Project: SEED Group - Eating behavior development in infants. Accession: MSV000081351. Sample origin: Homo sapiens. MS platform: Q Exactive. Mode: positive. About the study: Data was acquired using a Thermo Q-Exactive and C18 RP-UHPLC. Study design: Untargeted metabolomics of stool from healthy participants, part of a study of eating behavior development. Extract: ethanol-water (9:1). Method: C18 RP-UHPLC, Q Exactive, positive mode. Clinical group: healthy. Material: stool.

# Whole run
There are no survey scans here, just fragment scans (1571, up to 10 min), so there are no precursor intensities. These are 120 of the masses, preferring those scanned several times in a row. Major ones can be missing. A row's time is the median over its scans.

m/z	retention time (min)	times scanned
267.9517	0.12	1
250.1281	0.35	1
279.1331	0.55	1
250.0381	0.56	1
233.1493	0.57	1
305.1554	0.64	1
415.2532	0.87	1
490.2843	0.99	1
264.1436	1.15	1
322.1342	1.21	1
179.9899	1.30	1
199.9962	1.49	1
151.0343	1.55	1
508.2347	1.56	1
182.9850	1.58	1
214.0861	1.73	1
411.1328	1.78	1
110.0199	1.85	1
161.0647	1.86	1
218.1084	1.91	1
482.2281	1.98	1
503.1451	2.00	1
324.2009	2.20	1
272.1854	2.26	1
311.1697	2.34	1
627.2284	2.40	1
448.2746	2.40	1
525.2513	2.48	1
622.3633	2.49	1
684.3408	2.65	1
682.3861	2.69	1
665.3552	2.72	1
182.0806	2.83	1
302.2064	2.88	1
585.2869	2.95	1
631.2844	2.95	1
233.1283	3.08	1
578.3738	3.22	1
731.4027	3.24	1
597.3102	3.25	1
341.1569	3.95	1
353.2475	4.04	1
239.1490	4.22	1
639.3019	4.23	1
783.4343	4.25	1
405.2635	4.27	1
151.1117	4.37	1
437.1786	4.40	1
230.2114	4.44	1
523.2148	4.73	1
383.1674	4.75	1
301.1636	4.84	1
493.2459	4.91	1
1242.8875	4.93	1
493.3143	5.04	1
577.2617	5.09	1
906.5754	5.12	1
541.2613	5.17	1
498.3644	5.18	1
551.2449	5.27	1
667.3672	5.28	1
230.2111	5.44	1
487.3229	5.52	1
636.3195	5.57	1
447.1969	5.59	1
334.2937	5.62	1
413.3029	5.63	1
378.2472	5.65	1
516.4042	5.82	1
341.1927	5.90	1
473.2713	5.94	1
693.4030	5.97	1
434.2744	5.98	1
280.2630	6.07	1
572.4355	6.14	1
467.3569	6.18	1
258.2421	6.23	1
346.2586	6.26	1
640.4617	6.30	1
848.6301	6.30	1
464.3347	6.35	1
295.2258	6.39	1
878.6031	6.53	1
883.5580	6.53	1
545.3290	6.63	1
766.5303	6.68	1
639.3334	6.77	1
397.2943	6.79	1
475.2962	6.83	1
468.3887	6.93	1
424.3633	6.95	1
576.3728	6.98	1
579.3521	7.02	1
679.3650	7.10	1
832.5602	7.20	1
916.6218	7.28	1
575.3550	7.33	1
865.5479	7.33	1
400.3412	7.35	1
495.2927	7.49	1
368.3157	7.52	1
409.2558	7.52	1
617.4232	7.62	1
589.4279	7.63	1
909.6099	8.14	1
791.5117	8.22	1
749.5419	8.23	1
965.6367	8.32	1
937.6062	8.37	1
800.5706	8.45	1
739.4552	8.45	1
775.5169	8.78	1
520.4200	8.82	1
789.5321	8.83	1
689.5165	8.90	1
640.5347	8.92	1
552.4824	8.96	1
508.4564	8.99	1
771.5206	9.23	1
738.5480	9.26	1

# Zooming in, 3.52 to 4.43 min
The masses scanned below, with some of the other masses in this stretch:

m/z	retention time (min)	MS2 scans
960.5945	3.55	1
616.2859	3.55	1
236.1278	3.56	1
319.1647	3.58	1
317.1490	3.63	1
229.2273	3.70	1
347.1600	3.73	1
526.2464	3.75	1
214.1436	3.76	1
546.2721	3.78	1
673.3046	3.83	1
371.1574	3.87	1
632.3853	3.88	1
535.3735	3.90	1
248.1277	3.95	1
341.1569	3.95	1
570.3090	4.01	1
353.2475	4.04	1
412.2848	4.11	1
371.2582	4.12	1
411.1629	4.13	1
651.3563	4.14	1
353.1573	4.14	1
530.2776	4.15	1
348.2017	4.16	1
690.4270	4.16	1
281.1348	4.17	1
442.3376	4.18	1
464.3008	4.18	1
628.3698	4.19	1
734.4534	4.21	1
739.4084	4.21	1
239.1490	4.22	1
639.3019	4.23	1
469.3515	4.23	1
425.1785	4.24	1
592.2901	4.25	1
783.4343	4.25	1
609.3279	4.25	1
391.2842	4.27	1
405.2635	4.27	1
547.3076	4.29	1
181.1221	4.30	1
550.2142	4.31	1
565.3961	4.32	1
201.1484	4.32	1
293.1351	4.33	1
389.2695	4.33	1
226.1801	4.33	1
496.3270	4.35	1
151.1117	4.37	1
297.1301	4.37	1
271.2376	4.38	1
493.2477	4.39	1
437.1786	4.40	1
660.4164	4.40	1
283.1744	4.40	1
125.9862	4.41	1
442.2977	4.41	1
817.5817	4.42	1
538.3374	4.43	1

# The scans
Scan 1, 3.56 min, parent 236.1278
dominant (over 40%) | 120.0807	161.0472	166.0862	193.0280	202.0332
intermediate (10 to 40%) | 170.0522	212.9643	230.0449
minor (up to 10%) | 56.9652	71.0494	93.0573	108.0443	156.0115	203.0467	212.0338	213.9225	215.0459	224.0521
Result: Tentatively Phe-C4:0, CCCC(=O)NC(Cc1ccccc1)C(=O)O (C13H17NO3, [M+H]+). Estimated probability 0.51. Class: Carboxylic acids and derivatives.
Assigned peaks:
  71.0494 C4H7O+
  108.0443 C6H6NO+
  120.0807 C8H10N+
  161.0472 C9H7NO2+•
  166.0862 C9H12NO2+ loss of C4H6O
Structure candidates for C13H17NO3 [M+H]+, most likely first:
  Phe-C4:0, CCCC(=O)NC(Cc1ccccc1)C(=O)O: 0.51
  2-(2-methylpropanoylamino)-3-phenylpropanoic acid, CC(C)C(=O)NC(Cc1ccccc1)C(=O)O: 0.08
  something else: 0.41

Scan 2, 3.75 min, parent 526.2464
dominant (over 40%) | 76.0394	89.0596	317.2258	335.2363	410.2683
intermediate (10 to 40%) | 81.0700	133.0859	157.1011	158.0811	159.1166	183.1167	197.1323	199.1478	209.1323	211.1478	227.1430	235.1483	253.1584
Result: Small ions: 159.1166 C12H15+, 158.0811 C7H12NO3+, 157.1011 C12H13+, 89.0596 C4H9O2+, 81.0700 C6H9+, 76.0394 C2H6NO2+. Tentative formulas, best first: C26H42NO6P2+ 0.19.

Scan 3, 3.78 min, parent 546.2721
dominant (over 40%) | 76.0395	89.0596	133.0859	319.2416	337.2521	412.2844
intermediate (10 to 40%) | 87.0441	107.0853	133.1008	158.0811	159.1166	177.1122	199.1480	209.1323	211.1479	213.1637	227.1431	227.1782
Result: [M+H]+ of C26H43NO9S; a weak lead is CC(CCC(=O)NCC(=O)O)C1CCC2C3C(O)CC4CC(OS(=O)(=O)O)CCC4(C)C3CC(O)C12C or something close to it. Estimated probability 0.51. Class: Steroids and steroid derivatives.
Assigned peaks:
  76.0395 C2H6NO2+
  87.0441 C4H7O2+
  89.0596 C4H9O2+
  107.0853 C8H11+
  158.0811 C7H12NO3+
  159.1166 C12H15+
  177.1122 C8H17O4+
  199.1480 C15H19+
  209.1323 C16H17+
  211.1479 C16H19+
  213.1637 C16H21+
  227.1431 C16H19O+
  227.1782 C17H23+
  319.2416 C24H31+
  337.2521 C24H33O+
Structure candidates for C26H43NO9S [M+H]+, most likely first:
  CC(CCC(=O)NCC(=O)O)C1CCC2C3C(O)CC4CC(OS(=O)(=O)O)CCC4(C)C3CC(O)C12C: 0.13
  CC(CCC(=O)NCC(=O)O)C1CCC2C3C(OS(=O)(=O)O)CC4CC(O)CCC4(C)C3CC(O)C12C: 0.04
  something else: 0.83

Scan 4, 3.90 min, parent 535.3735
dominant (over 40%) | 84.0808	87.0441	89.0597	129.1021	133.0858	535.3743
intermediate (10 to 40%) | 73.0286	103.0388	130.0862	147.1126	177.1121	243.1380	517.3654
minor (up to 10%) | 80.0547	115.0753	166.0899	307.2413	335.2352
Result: C30H51N2O6+; most likely C30H50N2O6 as [M+H]+. No structure assigned. Estimated probability 0.85. Class: Steroids and steroid derivatives.
Assigned peaks:
  73.0286 C3H5O2+
  84.0808 C5H10N+
  87.0441 C4H7O2+
  103.0388 C4H7O3+
  115.0753 C6H11O2+
  129.1021 C6H13N2O+
  130.0862 C6H12NO2+
  147.1126 C6H15N2O2+
  243.1380 C16H19O2+
  517.3654 C30H49N2O5+ loss of H2O
  535.3743 precursor
Structure candidates for C30H50N2O6 [M+H]+, most likely first:
  CC(CCC(=O)NC(CCCCN)C(=O)O)C1CCC2C3C(=O)CC4CC(O)CCC4(C)C3CC(O)C12C (in silico): 0.12
  something else: 0.88

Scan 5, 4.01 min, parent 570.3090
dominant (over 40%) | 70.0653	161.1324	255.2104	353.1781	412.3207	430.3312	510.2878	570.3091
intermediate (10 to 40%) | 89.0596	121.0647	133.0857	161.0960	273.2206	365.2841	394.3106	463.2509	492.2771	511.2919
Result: C29H48NO8S+; most likely C29H47NO8S as [M+H]+. No structure assigned. Estimated probability 0.93. Class: Steroids and steroid derivatives.
Assigned peaks:
  70.0653 C4H8N+
  121.0647 C8H9O+
  161.0960 C11H13O+
  161.1324 C12H17+
  255.2104 C19H27+
  273.2206 C19H29O+
  353.1781 C19H29O4S+
  365.2841 C26H37O+
  394.3106 C27H40NO+
  412.3207 C27H42NO2+
  430.3312 C27H44NO3+
  463.2509 C26H39O5S+
  492.2771 C27H42NO5S+ loss of C2H6O3
  510.2878 C27H44NO6S+ loss of C2H4O2
  570.3091 precursor

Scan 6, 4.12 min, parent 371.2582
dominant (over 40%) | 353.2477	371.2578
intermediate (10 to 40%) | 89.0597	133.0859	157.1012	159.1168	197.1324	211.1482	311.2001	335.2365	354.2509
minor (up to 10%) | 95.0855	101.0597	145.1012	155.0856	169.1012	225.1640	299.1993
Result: Level 3: related to the [M+H-2H2O]+ ion of Cygnocholic acid, CC(CCC(=O)O)C1CC(O)C2C3C(O)CC4CC(O)CCC4(C)C3CCC12C, with -H2 (-2.0157 Da). Ion formula C24H35O3+. Treat the relationship as a lead only.
Assigned peaks:
  95.0855 C7H11+
  145.1012 C11H13+
  155.0856 C12H11+
  157.1012 C12H13+
  159.1168 C12H15+
  169.1012 C13H13+
  197.1324 C15H17+
  211.1482 C16H19+
  225.1640 C17H21+
  299.1993 C20H27O2+ loss of C4H8O
  311.2001 C21H27O2+ loss of C3H8O
  335.2365 C24H31O+ loss of 2 H2O
  353.2477 C24H33O2+ loss of H2O
  371.2578 precursor

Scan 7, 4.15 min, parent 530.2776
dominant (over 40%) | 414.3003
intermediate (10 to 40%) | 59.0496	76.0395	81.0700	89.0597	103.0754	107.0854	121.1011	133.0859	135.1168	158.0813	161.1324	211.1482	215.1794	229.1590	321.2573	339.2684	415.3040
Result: Composition C26H44NO8S+; not identified further. Estimated probability 0.93. Class: Steroids and steroid derivatives.
Assigned peaks:
  59.0496 C3H7O+
  76.0395 C2H6NO2+
  81.0700 C6H9+
  89.0597 C4H9O2+
  103.0754 C5H11O2+
  107.0854 C8H11+
  121.1011 C9H13+
  135.1168 C10H15+
  158.0813 C7H12NO3+
  161.1324 C12H17+
  211.1482 C16H19+
  215.1794 C16H23+
  229.1590 C16H21O+
  321.2573 C24H33+
  339.2684 C24H35O+

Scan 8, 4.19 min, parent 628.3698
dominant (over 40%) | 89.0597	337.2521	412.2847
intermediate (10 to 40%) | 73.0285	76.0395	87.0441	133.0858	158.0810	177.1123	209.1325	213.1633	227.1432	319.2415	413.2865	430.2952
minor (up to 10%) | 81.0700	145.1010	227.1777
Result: C32H54NO11+; most likely C32H53NO11 as [M+H]+. No structure assigned. Estimated probability 0.91. Class: Steroids and steroid derivatives.
Assigned peaks:
  73.0285 C3H5O2+
  76.0395 C2H6NO2+
  81.0700 C6H9+
  87.0441 C4H7O2+
  89.0597 C4H9O2+
  145.1010 C11H13+
  158.0810 C7H12NO3+
  177.1123 C8H17O4+
  209.1325 C16H17+
  213.1633 C16H21+
  227.1432 C16H19O+
  319.2415 C24H31+
  337.2521 C24H33O+
  430.2952 C26H40NO4+
Structure candidates for C32H53NO11 [M+H]+, most likely first:
  CC(CCC(=O)NCC(=O)O)C1CCC2C3C(O)CC4CC(OC5OC(CO)C(O)C(O)C5O)CCC4(C)C3CC(O)C12C (in silico): 0.08
  CC(CCC(=O)NCC(=O)O)C1CCC2C3C(O)CC4CC(O)CCC4(C)C3CC(OC3OC(CO)C(O)C(O)C3O)C12C (in silico): 0.03
  something else: 0.89

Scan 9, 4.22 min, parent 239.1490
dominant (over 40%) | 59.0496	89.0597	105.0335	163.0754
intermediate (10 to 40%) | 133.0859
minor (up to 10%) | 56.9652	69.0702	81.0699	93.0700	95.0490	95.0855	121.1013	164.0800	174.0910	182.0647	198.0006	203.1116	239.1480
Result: Tentatively pentaethylene glycol, OCCOCCOCCOCCOCCO (C10H22O6, [M+H]+). Estimated probability 0.52.
Assigned peaks:
  59.0496 C3H7O+
  81.0699 C6H9+
  89.0597 C4H9O2+
  93.0700 C7H9+
  95.0855 C7H11+
  105.0335 C7H5O+
  239.1480 precursor
Structure candidates for C10H22O6 [M+H]+, most likely first:
  pentaethylene glycol, OCCOCCOCCOCCOCCO: 0.52
  something else: 0.48

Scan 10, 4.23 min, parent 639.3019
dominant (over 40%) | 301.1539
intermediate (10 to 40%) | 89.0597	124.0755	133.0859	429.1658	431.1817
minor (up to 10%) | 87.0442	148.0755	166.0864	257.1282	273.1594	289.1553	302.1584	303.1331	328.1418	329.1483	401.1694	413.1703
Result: Small ions: 89.0597 C4H9O2+, 87.0442 C4H7O2+.

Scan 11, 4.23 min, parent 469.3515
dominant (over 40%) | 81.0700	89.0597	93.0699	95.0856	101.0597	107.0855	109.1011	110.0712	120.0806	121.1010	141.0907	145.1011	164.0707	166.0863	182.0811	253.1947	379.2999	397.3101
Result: Small ions: 145.1011 C11H13+, 121.1010 C9H13+, 120.0806 C8H10N+, 110.0712 C5H8N3+, 109.1011 C8H13+, 107.0855 C8H11+, 101.0597 C5H9O2+, 95.0856 C7H11+, 93.0699 C7H9+, 89.0597 C4H9O2+, 81.0700 C6H9+.

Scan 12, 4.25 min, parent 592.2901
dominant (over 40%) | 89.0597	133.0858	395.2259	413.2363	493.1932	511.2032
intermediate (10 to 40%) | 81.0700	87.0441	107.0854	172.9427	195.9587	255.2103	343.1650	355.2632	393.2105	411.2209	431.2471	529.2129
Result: C29H47NNaO8S+; most likely C29H47NO8S as [M+Na]+. No structure assigned. This scan alone may not settle the call. Estimated probability 0.76.
Assigned peaks:
  81.0700 C6H9+
  87.0441 C4H7O2+
  107.0854 C8H11+
  255.2103 C19H27+
  393.2105 C22H33O4S+
  395.2259 C22H35O4S+
  411.2209 C22H35O5S+
  413.2363 C22H37O5S+
  431.2471 C22H39O6S+

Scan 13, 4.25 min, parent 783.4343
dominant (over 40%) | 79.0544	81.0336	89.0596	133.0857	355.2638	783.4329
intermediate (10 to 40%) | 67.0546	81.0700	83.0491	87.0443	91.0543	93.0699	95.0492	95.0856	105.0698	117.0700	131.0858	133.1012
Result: C35H68NaO17+; most likely C35H68O17 as [M+Na]+. No structure assigned. This ion alone may not settle the call. Estimated probability 0.81.
Assigned peaks:
  67.0546 C5H7+
  79.0544 C6H7+
  81.0336 C5H5O+
  81.0700 C6H9+
  83.0491 C5H7O+
  87.0443 C4H7O2+
  89.0596 C4H9O2+
  91.0543 C7H7+
  93.0699 C7H9+
  95.0492 C6H7O+
  95.0856 C7H11+
  105.0698 C8H9+
  117.0700 C9H9+
  131.0858 C10H11+
  355.2638 C24H35O2+
  783.4329 precursor

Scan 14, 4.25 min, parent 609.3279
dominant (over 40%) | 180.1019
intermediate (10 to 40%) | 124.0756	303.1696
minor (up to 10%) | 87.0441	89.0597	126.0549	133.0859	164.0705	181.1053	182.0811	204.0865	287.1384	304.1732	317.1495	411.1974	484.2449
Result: C33H45N4O7+; most likely C33H44N4O7 as [M+H]+. No structure assigned. Estimated probability 0.86. Class: Tetrapyrroles and derivatives.
Assigned peaks:
  124.0756 C7H10NO+
  164.0705 C9H10NO2+
  180.1019 C10H14NO2+
  182.0811 C9H12NO3+
  287.1384 C16H19N2O3+
  303.1696 C17H23N2O3+
  484.2449 C26H34N3O6+

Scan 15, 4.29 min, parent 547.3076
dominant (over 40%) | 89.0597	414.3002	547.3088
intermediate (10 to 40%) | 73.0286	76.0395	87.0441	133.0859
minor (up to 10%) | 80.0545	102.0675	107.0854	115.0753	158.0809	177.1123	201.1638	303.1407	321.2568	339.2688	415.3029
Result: Small ions: 115.0753 C6H11O2+, 107.0854 C8H11+, 89.0597 C4H9O2+, 87.0441 C4H7O2+, 76.0395 C2H6NO2+, 73.0286 C3H5O2+.

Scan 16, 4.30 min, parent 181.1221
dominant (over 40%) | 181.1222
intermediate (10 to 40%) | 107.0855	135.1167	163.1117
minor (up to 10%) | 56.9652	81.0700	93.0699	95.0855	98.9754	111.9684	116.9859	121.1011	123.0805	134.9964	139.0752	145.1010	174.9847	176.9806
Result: [M+H]+ of C11H16O2; a weak lead is Dihydroactinidiolide, CC1(C)CCCC2(C)OC(=O)C=C12 or something close to it. Estimated probability 0.62.
Assigned peaks:
  81.0700 C6H9+
  93.0699 C7H9+ loss of C4H8O2
  95.0855 C7H11+ loss of C4H6O2
  107.0855 C8H11+ loss of C3H6O2
  121.1011 C9H13+ loss of C2H4O2
  123.0805 C8H11O+ loss of C3H6O
  135.1167 C10H15+ loss of CH2O2
  139.0752 C8H11O2+ loss of C3H6
  145.1010 C11H13+ loss of 2 H2O
  163.1117 C11H15O+ loss of H2O
  181.1222 precursor
Structure candidates for C11H16O2 [M+H]+, most likely first:
  Dihydroactinidiolide, CC1(C)CCCC2(C)OC(=O)C=C12: 0.49
  something else: 0.51

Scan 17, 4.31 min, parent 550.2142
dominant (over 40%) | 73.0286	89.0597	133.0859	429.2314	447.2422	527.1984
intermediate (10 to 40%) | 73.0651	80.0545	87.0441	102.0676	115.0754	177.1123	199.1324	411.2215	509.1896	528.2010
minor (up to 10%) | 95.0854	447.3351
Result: Small ions: 115.0754 C6H11O2+, 95.0854 C7H11+, 89.0597 C4H9O2+, 87.0441 C4H7O2+, 73.0651 C4H9O+, 73.0286 C3H5O2+.

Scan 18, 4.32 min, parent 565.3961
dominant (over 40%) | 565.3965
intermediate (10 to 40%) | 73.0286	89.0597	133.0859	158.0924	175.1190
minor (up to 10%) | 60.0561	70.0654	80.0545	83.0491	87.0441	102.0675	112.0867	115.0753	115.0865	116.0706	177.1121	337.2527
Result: Likely Arg-CA, CC(CCC(=O)NC(CCCNC(=N)N)C(=O)O)C1CCC2C3C(O)CC4CC(O)CCC4(C)C3CC(O)C12C or a close isomer (C30H52N4O6, [M+H]+). Estimated probability 0.85. Class: Steroids and steroid derivatives.
Assigned peaks:
  70.0654 C4H8N+
  73.0286 C3H5O2+
  83.0491 C5H7O+
  87.0441 C4H7O2+
  112.0867 C5H10N3+
  115.0753 C6H11O2+
  115.0865 C5H11N2O+
  116.0706 C5H10NO2+
  158.0924 C6H12N3O2+
  175.1190 C6H15N4O2+
  565.3965 precursor

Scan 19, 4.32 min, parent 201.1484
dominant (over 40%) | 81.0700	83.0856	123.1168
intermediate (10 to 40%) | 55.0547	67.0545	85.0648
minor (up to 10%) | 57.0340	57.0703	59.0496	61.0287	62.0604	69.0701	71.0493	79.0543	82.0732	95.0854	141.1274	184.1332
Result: C11H21O3+; most likely C11H20O3 as [M+H]+. No structure assigned. Estimated probability 0.88.
Assigned peaks:
  55.0547 C4H7+
  57.0340 C3H5O+
  57.0703 C4H9+
  59.0496 C3H7O+
  67.0545 C5H7+
  71.0493 C4H7O+
  81.0700 C6H9+
  83.0856 C6H11+
  85.0648 C5H9O+
  95.0854 C7H11+
  123.1168 C9H15+ loss of C2H6O3

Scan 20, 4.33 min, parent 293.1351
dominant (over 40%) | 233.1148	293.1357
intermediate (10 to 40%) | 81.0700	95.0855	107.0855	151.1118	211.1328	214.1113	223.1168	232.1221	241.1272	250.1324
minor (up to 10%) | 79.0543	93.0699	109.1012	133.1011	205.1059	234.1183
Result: C14H22NaO5+; most likely C14H22O5 as [M+Na]+. No structure assigned. Estimated probability 0.97.
Assigned peaks:
  79.0543 C6H7+
  81.0700 C6H9+
  93.0699 C7H9+
  95.0855 C7H11+
  107.0855 C8H11+
  109.1012 C8H13+
  151.1118 C10H15O+
  205.1059 C9H17O5+ loss of C5H5Na
  211.1328 C12H19O3+ loss of C2H3NaO2
  233.1148 C12H18NaO3+ loss of C2H4O2
  293.1357 precursor

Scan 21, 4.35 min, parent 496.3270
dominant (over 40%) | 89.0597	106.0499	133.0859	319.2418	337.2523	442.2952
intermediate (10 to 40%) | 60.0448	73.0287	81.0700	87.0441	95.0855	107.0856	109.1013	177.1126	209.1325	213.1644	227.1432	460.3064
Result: Likely Ser-CA, CC(CCC(=O)NC(CO)C(=O)O)C1CCC2C3C(O)CC4CC(O)CCC4(C)C3CC(O)C12C or a close isomer (C27H45NO7, [M+H]+). Estimated probability 0.89. Class: Steroids and steroid derivatives.
Assigned peaks:
  60.0448 C2H6NO+
  73.0287 C3H5O2+
  81.0700 C6H9+
  87.0441 C4H7O2+
  95.0855 C7H11+
  106.0499 C3H8NO3+
  107.0856 C8H11+
  109.1013 C8H13+
  209.1325 C16H17+
  213.1644 C16H21+
  227.1432 C16H19O+
  319.2418 C24H31+
  337.2523 C24H33O+
  442.2952 C27H40NO4+ loss of 3 H2O
  460.3064 C27H42NO5+ loss of 2 H2O
Structure candidates for C27H45NO7 [M+H]+, most likely first:
  Ser-CA, CC(CCC(=O)NC(CO)C(=O)O)C1CCC2C3C(O)CC4CC(O)CCC4(C)C3CC(O)C12C: 0.34
  something else: 0.66

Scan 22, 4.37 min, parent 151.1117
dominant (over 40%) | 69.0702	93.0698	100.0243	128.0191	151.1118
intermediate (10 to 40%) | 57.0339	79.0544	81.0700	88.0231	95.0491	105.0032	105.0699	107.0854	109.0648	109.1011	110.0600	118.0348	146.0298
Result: Composition C10H15O+; not identified further. Estimated probability 1.00.
Assigned peaks:
  57.0339 C3H5O+ loss of C7H10
  69.0702 C5H9+ loss of C5H6O
  79.0544 C6H7+ loss of C4H8O
  81.0700 C6H9+ loss of C4H6O
  93.0698 C7H9+ loss of C3H6O
  95.0491 C6H7O+ loss of C4H8
  105.0699 C8H9+ loss of C2H6O
  107.0854 C8H11+ loss of C2H4O
  109.0648 C7H9O+ loss of C3H6
  109.1011 C8H13+ loss of C2H2O
  151.1118 precursor

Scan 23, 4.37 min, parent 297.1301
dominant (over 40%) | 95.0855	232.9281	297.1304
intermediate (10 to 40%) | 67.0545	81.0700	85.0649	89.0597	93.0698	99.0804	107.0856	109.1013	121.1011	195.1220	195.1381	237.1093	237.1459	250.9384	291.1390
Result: C13H22NaO6+; most likely C13H22O6 as [M+Na]+. No structure assigned. This scan alone may not settle the call. Estimated probability 0.82.
Assigned peaks:
  67.0545 C5H7+
  81.0700 C6H9+
  85.0649 C5H9O+
  89.0597 C4H9O2+
  93.0698 C7H9+
  95.0855 C7H11+
  99.0804 C6H11O+
  107.0856 C8H11+
  109.1013 C8H13+
  121.1011 C9H13+
  195.1220 C8H19O5+
  195.1381 C12H19O2+
  237.1093 C11H18NaO4+ loss of C2H4O2
  297.1304 precursor

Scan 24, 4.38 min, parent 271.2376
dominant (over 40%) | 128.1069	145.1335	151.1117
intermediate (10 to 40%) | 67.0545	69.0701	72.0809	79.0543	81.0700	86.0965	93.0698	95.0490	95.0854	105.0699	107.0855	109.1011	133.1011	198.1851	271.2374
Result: C15H31N2O2+; most likely C15H30N2O2 as [M+H]+. No structure assigned. Estimated probability 0.83.
Assigned peaks:
  67.0545 C5H7+
  69.0701 C5H9+
  72.0809 C4H10N+
  79.0543 C6H7+
  81.0700 C6H9+
  86.0965 C5H12N+
  93.0698 C7H9+
  95.0490 C6H7O+
  95.0854 C7H11+
  105.0699 C8H9+
  107.0855 C8H11+
  109.1011 C8H13+
  128.1069 C7H14NO+
  145.1335 C7H17N2O+
  198.1851 C12H24NO+ loss of C3H7NO
  271.2374 precursor
Structure candidates for C15H30N2O2 [M+H]+, most likely first:
  CCCCCCCC(=O)NCCCCCNC(C)=O (in silico): 0.20
  something else: 0.80

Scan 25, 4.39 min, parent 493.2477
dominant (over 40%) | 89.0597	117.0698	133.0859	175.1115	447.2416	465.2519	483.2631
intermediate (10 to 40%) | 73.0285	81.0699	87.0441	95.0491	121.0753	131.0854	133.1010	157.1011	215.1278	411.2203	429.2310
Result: Neutral losses: CO to 465.2519, CH2O2 to 447.2416, CH2O2 + H2O to 429.2310. Small ions: 157.1011 C12H13+, 131.0854 C10H11+, 121.0753 C7H9N2+, 117.0698 C9H9+, 95.0491 C6H7O+, 89.0597 C4H9O2+, 87.0441 C4H7O2+, 81.0699 C6H9+, 73.0285 C3H5O2+.

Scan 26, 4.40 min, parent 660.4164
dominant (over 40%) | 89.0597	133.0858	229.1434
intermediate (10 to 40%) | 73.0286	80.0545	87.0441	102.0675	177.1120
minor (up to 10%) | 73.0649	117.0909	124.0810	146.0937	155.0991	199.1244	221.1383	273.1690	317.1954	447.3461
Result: C30H62NO14+; most likely C30H58O14 as [M+NH4]+. No structure assigned. Estimated probability 0.71.
Assigned peaks:
  73.0286 C3H5O2+
  73.0649 C4H9O+
  87.0441 C4H7O2+
  89.0597 C4H9O2+
  117.0909 C6H13O2+
  177.1120 C8H17O4+
  221.1383 C10H21O5+
  229.1434 C12H21O4+
  273.1690 C14H25O5+
  317.1954 C16H29O6+
  447.3461 C28H47O4+

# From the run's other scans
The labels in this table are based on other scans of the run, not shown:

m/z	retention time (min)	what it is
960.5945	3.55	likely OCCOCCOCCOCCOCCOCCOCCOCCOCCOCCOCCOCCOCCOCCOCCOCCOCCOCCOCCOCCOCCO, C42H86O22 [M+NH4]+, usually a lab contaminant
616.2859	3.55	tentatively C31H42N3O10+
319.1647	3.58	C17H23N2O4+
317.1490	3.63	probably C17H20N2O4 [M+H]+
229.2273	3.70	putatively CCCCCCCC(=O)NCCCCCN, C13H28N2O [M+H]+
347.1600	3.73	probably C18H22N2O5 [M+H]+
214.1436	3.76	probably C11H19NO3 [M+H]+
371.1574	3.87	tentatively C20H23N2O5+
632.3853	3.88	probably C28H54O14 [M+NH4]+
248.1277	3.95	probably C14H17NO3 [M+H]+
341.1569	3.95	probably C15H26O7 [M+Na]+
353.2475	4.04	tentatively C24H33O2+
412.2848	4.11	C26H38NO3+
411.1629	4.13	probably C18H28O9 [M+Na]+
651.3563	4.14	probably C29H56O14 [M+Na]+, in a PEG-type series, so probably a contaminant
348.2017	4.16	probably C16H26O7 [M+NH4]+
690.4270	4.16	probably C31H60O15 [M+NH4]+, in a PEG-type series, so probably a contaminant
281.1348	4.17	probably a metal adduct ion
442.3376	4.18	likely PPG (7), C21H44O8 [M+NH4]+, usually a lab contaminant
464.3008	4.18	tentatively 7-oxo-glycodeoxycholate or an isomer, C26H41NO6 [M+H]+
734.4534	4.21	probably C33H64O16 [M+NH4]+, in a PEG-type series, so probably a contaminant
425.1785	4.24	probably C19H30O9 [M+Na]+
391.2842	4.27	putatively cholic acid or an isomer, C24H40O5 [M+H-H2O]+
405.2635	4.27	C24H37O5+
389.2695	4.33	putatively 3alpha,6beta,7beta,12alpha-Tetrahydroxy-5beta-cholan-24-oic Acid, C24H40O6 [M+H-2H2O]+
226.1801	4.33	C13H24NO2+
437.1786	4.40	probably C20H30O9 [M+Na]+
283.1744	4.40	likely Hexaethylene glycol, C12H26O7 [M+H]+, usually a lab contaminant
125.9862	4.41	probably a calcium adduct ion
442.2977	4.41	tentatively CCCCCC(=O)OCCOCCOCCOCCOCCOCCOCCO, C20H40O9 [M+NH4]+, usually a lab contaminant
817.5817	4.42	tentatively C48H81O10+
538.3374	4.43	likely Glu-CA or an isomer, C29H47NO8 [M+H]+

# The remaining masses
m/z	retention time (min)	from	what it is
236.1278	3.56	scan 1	tentatively Phe-C4:0, C13H17NO3 [M+H]+
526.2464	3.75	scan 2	unlabelled
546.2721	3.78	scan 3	tentatively CC(CCC(=O)NCC(=O)O)C1CCC2C3C(O)CC4CC(OS(=O)(=O)O)CCC4(C)C3CC(O)C12C or an isomer, C26H43NO9S [M+H]+
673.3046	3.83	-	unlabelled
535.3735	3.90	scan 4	probably C30H50N2O6 [M+H]+
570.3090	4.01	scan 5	probably C29H47NO8S [M+H]+
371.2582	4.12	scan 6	C24H35O3+
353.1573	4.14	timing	probably [M+Na]+ of the molecule that gives 348.2017 (C16H26O7)
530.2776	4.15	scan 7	C26H44NO8S+
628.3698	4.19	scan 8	probably C32H53NO11 [M+H]+
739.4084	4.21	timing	probably [M+Na]+ of the molecule that gives 734.4534 (C33H64O16), in a PEG-type series, so probably a contaminant
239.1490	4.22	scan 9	tentatively pentaethylene glycol, C10H22O6 [M+H]+, usually a lab contaminant
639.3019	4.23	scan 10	unlabelled
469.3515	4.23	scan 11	unlabelled
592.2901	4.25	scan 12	probably C29H47NO8S [M+Na]+
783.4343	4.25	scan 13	probably C35H68O17 [M+Na]+, in a PEG-type series, so probably a contaminant
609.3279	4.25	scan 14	probably C33H44N4O7 [M+H]+
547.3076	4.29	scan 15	unlabelled
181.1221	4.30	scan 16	tentatively Dihydroactinidiolide or an isomer, C11H16O2 [M+H]+
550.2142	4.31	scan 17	unlabelled
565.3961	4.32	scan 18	likely Arg-CA or an isomer, C30H52N4O6 [M+H]+
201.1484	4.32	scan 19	probably C11H20O3 [M+H]+
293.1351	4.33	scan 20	probably C14H22O5 [M+Na]+
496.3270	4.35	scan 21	likely Ser-CA or an isomer, C27H45NO7 [M+H]+
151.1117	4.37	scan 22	C10H15O+
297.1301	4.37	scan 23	probably C13H22O6 [M+Na]+
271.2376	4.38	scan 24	probably C15H30N2O2 [M+H]+
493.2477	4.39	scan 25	unlabelled
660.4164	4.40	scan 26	probably C30H58O14 [M+NH4]+

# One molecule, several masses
- At 4.16 min, 2 masses probably come from one molecule, C16H26O7: 348.2017 [M+NH4]+ and 353.1573 [M+Na]+.
- At 4.21 min, 2 masses probably come from one molecule, C33H64O16, in a PEG-type series, so probably a contaminant: 734.4534 [M+NH4]+ and 739.4084 [M+Na]+.